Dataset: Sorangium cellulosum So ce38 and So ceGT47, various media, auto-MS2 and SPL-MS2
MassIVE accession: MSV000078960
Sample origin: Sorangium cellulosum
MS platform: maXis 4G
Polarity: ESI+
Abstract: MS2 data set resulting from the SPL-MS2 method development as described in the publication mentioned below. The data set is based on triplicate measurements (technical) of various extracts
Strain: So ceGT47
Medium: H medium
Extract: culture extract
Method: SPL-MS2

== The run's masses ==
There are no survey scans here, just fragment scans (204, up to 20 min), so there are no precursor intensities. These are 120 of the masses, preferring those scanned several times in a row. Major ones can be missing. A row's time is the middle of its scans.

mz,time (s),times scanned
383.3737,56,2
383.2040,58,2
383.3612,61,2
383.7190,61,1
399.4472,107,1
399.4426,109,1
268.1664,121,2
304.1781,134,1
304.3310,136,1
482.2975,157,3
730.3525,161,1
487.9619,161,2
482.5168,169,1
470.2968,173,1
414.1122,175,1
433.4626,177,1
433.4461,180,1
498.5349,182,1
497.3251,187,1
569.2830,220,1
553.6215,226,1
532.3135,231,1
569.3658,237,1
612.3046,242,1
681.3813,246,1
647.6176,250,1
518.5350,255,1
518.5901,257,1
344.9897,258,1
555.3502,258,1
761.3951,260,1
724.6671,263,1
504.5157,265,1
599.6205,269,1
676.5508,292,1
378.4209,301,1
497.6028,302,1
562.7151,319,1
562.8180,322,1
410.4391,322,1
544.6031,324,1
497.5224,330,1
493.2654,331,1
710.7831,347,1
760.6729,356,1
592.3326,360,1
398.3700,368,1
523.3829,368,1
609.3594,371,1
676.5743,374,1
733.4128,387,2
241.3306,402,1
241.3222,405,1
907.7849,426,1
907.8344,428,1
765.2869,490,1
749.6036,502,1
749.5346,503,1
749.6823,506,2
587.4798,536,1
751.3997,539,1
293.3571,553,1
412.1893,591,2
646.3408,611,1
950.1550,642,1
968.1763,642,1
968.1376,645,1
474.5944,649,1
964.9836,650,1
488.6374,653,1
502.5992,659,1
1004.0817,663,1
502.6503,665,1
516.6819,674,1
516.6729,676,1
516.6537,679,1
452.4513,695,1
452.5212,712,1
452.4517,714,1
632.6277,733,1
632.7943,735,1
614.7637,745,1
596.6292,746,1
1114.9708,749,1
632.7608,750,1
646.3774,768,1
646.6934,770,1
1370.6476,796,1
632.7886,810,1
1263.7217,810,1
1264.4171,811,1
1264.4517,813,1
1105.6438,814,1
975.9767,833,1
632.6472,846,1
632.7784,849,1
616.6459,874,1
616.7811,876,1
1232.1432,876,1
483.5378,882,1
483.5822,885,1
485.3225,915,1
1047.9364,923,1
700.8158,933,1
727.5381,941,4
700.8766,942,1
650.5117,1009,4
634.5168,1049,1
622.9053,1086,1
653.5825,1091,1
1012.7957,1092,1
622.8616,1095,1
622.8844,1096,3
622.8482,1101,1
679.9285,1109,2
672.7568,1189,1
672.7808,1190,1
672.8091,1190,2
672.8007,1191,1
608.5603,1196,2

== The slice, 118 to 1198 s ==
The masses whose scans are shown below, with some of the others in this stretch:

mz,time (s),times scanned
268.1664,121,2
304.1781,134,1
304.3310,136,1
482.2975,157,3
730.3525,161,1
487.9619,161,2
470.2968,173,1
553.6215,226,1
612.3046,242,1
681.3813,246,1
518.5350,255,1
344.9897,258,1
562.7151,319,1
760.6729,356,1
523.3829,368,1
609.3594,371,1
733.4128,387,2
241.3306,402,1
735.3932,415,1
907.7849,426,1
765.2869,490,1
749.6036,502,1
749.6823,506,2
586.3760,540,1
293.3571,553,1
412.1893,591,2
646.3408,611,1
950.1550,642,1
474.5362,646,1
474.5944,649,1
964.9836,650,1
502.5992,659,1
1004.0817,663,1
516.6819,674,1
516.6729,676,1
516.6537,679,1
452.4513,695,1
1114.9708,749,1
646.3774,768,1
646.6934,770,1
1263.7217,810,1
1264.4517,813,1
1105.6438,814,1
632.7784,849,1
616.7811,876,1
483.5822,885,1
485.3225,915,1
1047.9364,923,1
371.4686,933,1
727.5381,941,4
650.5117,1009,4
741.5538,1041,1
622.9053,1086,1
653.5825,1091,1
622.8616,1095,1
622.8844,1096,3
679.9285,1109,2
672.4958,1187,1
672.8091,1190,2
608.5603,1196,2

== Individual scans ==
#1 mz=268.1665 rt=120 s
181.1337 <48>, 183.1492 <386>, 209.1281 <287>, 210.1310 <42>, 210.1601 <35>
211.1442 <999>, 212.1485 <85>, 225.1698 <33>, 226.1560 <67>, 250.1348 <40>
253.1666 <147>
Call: Formula candidates: C13H22N3O3+ 0.09.

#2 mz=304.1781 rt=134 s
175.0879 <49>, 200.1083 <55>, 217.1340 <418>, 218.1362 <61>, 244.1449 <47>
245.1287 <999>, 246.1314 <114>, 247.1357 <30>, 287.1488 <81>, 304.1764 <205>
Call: Likely N=C(N)NCCCC1NC(=O)C(Cc2ccccc2)NC1=O or a close isomer (C15H21N5O2, [M+H]+). Class: Carboxylic acids and derivatives.
Annotated peaks:
  304.1764 precursor
  287.1488 C15H19N4O2+ (NH3 lost)
  245.1287 C14H17N2O2+ (CH5N3 lost)
  244.1449 C14H18N3O+ (CH4N2O lost)
  217.1340 C13H17N2O+ (C2H5N3O lost)
  200.1083 C13H14NO+

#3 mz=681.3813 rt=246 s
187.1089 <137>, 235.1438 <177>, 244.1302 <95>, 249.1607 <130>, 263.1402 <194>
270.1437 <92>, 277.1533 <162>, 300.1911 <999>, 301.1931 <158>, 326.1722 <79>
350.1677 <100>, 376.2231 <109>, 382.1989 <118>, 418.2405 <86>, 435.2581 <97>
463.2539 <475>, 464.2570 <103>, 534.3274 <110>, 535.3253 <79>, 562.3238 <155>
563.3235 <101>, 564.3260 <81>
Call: Ion formula probably C32H53N6O10+.
Annotated peaks:
  562.3238 C28H44N5O7+
  376.2231 C20H30N3O4+
  300.1911 C14H26N3O4+
  270.1437 C12H20N3O4+
  263.1402 C14H19N2O3+
  249.1607 C14H21N2O2+
  244.1302 C10H18N3O4+
  235.1438 C13H19N2O2+
  187.1089 C8H15N2O3+

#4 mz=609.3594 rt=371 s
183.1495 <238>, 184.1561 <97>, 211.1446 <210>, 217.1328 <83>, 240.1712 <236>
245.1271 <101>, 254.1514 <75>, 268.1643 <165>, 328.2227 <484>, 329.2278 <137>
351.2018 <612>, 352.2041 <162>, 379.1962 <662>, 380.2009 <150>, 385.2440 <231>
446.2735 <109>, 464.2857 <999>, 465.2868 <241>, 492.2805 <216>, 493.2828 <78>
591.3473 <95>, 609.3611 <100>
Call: Ion C29H49N6O8+, likely [M+H]+ of C29H48N6O8; structure open. Class: Polypeptides.
Annotated peaks:
  609.3611 precursor
  591.3473 C29H47N6O7+ (H2O lost)
  492.2805 C24H38N5O6+
  464.2857 C23H38N5O5+
  385.2440 C18H33N4O5+
  328.2227 C16H30N3O4+
  268.1643 C13H22N3O3+
  240.1712 C12H22N3O2+
  217.1328 C13H17N2O+
  211.1446 C11H19N2O2+
  184.1561 C8H18N5+
  183.1495 C10H19N2O+

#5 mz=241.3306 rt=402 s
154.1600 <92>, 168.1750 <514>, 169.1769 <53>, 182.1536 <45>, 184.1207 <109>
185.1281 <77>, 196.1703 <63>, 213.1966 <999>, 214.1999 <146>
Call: No confident match or formula.

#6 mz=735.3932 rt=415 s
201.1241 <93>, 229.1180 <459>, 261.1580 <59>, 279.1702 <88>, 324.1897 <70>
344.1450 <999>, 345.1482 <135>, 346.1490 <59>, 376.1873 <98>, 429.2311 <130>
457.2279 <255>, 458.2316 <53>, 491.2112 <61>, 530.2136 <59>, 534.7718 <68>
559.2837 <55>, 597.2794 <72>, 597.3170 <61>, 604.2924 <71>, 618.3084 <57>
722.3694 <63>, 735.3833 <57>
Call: Ion C35H55N6O11+, likely [M+H]+ of C35H54N6O11; structure open.
Annotated peaks:
  735.3833 precursor
  618.3084 C30H44N5O9+
  530.2136 C26H32N3O9+
  376.1873 C19H26N3O5+
  279.1702 C15H23N2O3+
  201.1241 C9H17N2O3+

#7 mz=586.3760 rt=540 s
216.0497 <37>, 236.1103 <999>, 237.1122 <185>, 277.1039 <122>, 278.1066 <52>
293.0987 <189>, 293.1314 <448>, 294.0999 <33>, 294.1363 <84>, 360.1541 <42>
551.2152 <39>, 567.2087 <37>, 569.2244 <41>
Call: Formula candidates: C31H56NO7S+ 0.81. If right, neutral C31H55NO7S, [M+H]+. Under C31H56NO7S+: assigned ions: 293.0987 C19H17OS+, 277.1039 C19H17S+, 236.1103 C13H18NOS+.

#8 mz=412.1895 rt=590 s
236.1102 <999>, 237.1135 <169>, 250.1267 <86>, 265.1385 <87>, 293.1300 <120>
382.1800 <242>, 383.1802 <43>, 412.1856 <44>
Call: Likely Lipothiazole D, CC(C)CCCCCc1nc(C=CC(=O)NCC(=O)NC(CO)C(=O)O)cs1 or a close isomer (C19H29N3O5S, [M+H]+).
Annotated peaks:
  412.1856 precursor
  382.1800 C18H28N3O4S+ (CH2O lost)
  265.1385 C14H21N2OS+
  250.1267 C14H20NOS+
  236.1102 C13H18NOS+

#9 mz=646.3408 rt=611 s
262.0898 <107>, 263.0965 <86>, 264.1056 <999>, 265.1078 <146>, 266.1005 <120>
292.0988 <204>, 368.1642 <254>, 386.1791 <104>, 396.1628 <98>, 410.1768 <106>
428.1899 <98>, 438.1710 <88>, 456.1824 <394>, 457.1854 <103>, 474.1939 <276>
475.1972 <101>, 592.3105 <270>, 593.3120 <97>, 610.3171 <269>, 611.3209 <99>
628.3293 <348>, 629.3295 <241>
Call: Ion C35H52NO8S+, likely [M+H]+ of C35H51NO8S; structure open. Class: Azoles.
Annotated peaks:
  628.3293 C35H50NO7S+ (H2O lost)
  610.3171 C35H48NO6S+ (2 H2O lost)
  592.3105 C35H46NO5S+ (3 H2O lost)
  474.1939 C25H32NO6S+
  456.1824 C25H30NO5S+
  428.1899 C24H30NO4S+
  410.1768 C24H28NO3S+
  264.1056 C14H18NO2S+
  263.0965 C11H19O5S+
  262.0898 C14H16NO2S+

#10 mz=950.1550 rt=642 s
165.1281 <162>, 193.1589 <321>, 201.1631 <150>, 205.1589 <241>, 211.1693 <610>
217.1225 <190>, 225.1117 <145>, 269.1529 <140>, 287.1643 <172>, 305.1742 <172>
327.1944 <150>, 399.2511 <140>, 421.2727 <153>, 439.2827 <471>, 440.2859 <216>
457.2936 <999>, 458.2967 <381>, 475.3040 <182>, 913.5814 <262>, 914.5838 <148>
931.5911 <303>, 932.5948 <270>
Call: Fragments with one fitting formula: 165.1281 C11H17O+.

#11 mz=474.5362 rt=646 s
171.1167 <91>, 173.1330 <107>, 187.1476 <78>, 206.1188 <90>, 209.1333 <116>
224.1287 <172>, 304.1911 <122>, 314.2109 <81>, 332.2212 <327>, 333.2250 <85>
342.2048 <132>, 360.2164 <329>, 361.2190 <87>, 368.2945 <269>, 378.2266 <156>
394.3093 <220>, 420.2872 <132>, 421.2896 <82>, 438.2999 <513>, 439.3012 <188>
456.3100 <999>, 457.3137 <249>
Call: Fragments with one fitting formula: 173.1330 C13H17+, 171.1167 C13H15+.

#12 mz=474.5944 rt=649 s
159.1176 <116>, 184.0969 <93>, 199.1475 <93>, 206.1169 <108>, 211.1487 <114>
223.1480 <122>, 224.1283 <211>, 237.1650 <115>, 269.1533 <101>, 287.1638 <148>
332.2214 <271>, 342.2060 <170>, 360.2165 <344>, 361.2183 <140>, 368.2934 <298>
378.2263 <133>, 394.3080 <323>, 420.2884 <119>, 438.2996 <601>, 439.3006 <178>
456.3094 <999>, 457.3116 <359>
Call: Fragments with one fitting formula: 159.1176 C12H15+.

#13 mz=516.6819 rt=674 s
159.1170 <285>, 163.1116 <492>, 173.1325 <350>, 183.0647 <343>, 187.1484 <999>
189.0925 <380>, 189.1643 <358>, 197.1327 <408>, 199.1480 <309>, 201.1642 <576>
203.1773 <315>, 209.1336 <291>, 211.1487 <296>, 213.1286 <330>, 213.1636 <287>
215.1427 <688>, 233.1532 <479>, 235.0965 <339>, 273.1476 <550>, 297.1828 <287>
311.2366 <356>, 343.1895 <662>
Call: Fragments with one fitting formula: 173.1325 C13H17+, 159.1170 C12H15+.

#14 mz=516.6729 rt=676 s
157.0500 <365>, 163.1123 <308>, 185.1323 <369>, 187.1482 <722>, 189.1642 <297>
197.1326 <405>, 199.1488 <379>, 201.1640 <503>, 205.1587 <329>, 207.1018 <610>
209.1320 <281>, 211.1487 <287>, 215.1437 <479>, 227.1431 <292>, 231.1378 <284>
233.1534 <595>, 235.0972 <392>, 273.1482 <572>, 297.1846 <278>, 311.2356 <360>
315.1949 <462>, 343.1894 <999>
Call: Fragments with one fitting formula: 163.1123 C11H15O+.

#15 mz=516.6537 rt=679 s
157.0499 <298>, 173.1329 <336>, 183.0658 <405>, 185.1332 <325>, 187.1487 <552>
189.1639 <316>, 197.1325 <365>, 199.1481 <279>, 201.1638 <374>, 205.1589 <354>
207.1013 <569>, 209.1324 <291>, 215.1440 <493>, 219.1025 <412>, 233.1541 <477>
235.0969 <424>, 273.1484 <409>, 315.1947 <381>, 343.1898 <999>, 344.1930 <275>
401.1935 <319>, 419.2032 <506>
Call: Fragments with one fitting formula: 173.1329 C13H17+.

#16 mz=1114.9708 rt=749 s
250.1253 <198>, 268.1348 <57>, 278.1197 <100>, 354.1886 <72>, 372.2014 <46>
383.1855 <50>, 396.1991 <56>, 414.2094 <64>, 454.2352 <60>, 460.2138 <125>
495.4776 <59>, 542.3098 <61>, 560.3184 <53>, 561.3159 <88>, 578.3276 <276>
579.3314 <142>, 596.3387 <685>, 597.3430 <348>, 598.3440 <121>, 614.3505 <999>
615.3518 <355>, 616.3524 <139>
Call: Ion formula probably C73H128NO6+. Much of the strong signal is not assigned to this ion.

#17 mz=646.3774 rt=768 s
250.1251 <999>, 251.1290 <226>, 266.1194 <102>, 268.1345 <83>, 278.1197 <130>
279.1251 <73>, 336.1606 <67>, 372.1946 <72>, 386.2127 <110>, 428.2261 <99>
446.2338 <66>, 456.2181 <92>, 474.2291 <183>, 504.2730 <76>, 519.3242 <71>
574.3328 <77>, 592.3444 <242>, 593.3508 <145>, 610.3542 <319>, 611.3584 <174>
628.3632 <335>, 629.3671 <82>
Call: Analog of Thuggacin B (CC=C(C)C=C(C)C(O)C(C)C(O)C1OC(=O)C(CCCCCC)=Cc2csc(n2)C(C)C(O)CC(O)C=CC=CCC1O); mass difference +14.0157, +CH2. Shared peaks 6, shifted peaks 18. That gives C36H55NO7S ([M+H]+). Suggests one more CH2 (methylated form or homolog). Treat the relationship as a lead only.
Annotated peaks:
  628.3632 C36H54NO6S+ (H2O lost)
  610.3542 C36H52NO5S+ (2 H2O lost)
  593.3508 C33H53O7S+ (C3H3N lost)
  592.3444 C36H50NO4S+ (3 H2O lost)
  574.3328 C36H48NO3S+
  474.2291 C26H36NO5S+
  456.2181 C26H34NO4S+
  446.2338 C25H36NO4S+
  428.2261 C25H34NO3S+
  386.2127 C23H32NO2S+
  279.1251 C12H23O5S+
  278.1197 C15H20NO2S+
  250.1251 C14H20NOS+

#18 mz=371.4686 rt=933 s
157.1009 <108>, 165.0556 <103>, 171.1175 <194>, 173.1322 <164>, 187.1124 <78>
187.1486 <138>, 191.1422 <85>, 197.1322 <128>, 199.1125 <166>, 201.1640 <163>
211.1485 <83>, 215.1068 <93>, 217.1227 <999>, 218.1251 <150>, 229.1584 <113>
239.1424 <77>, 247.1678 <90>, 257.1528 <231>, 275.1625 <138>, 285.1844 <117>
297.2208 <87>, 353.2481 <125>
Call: Fragments with one fitting formula: 171.1175 C13H15+, 157.1009 C12H13+.

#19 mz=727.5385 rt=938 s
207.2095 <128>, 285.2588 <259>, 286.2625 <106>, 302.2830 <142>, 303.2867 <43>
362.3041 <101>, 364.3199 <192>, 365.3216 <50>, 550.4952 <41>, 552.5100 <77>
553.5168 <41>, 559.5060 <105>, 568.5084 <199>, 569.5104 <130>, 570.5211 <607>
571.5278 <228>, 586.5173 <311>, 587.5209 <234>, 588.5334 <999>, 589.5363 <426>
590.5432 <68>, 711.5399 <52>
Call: Ion C40H76N2O7P+, likely [M+H]+ of C40H75N2O7P; structure open.
Annotated peaks:
  588.5334 C38H70NO3+
  586.5173 C38H68NO3+
  568.5084 C38H66NO2+
  553.5168 C35H69O4+
  364.3199 C23H42NO2+
  362.3041 C23H40NO2+
  302.2830 C21H36N+
  285.2588 C21H33+
  207.2095 C15H27+

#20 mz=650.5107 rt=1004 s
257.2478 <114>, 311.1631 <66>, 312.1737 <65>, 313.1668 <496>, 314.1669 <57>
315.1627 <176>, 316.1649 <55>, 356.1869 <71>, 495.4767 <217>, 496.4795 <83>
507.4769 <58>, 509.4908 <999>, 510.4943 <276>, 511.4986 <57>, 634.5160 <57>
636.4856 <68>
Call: Precursor loses C2H8NO4P to 509.4908. Formula candidates: C35H73NO7P+ 0.47.

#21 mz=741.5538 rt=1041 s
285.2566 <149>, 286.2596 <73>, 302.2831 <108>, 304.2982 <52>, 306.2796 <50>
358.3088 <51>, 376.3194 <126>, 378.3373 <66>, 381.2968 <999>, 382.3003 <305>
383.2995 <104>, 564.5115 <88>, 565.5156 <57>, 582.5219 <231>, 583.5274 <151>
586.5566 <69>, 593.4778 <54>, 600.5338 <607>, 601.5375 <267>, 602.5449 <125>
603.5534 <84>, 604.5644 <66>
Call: Ion formula probably C41H78N2O7P+.

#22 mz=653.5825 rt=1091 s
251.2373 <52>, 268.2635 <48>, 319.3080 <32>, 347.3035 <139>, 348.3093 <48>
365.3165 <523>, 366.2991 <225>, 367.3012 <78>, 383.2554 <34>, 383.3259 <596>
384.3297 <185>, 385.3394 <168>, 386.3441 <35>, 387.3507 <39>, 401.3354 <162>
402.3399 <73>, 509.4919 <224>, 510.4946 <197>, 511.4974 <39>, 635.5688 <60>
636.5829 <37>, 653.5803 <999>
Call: Formula candidates: C39H77N2O5+ 0.62. If right, neutral C39H76N2O5, [M+H]+. Under C39H77N2O5+: fragments: 635.5688 C39H75N2O4+, 509.4919 C33H65O3+, 401.3354 C22H45N2O4+, 385.3394 C22H45N2O3+, 383.3259 C22H43N2O3+, 366.2991 C22H40NO3+, 365.3165 C22H41N2O2+, 268.2635 C17H34NO+, 251.2373 C17H31O+.

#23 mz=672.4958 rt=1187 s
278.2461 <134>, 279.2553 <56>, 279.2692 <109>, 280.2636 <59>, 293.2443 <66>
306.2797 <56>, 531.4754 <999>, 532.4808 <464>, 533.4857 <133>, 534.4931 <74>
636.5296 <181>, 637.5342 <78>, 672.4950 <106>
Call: Ion C37H71NO7P+, likely [M+H]+ of C37H70NO7P; structure open.
Annotated peaks:
  672.4950 precursor
  531.4754 C35H63O3+
  306.2797 C20H36NO+
  280.2636 C18H34NO+
  279.2692 C19H35O+
  278.2461 C18H32NO+

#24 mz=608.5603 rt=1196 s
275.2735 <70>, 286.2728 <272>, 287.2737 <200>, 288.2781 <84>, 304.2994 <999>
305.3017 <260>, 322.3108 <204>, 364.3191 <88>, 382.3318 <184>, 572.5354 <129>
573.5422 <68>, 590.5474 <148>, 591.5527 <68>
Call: Probably Cer 38:2;O3, C38H73NO4, as [M+H]+.
Annotated peaks:
  590.5474 C38H72NO3+ (H2O lost)
  382.3318 C23H44NO3+
  364.3191 C23H42NO2+
  322.3108 C21H40NO+
  304.2994 C21H38N+
  287.2737 C21H35+
  286.2728 C17H36NO2+
  275.2735 C20H35+

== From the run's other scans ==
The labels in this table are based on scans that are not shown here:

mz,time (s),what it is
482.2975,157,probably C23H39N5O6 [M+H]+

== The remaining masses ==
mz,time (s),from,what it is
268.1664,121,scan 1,not assigned
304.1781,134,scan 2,"likely N=C(N)NCCCC1NC(=O)C(Cc2ccccc2)NC1=O or an isomer, C15H21N5O2 [M+H]+"
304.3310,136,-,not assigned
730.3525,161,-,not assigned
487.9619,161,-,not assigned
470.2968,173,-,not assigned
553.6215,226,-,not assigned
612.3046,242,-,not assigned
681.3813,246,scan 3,tentatively C32H53N6O10+
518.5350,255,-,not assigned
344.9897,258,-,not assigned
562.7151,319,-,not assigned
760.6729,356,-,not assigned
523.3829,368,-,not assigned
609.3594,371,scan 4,probably C29H48N6O8 [M+H]+
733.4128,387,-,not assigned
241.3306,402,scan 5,not assigned
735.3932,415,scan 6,probably C35H54N6O11 [M+H]+
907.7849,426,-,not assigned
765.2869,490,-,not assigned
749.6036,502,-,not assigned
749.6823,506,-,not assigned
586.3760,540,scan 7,not assigned
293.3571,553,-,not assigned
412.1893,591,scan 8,"likely Lipothiazole D or an isomer, C19H29N3O5S [M+H]+"
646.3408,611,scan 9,probably C35H51NO8S [M+H]+
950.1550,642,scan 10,not assigned
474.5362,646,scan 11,not assigned
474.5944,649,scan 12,not assigned
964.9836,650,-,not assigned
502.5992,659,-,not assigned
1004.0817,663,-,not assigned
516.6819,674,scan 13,not assigned
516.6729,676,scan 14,not assigned
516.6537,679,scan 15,not assigned
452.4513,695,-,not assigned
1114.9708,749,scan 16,tentatively C73H128NO6+ (the spectrum may be mixed)
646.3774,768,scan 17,probably C36H55NO7S [M+H]+
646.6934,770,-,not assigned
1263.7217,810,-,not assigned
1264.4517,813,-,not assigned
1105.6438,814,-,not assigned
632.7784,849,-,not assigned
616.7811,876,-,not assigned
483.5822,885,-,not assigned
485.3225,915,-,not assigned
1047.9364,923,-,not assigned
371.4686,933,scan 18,not assigned
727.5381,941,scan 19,probably C40H75N2O7P [M+H]+
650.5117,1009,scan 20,not assigned
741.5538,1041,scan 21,tentatively C41H78N2O7P+
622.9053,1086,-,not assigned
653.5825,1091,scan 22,not assigned
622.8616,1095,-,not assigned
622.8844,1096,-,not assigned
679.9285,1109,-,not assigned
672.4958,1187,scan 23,probably C37H70NO7P [M+H]+
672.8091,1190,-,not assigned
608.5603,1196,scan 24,"likely Cer 38:2;O3, C38H73NO4 [M+H]+"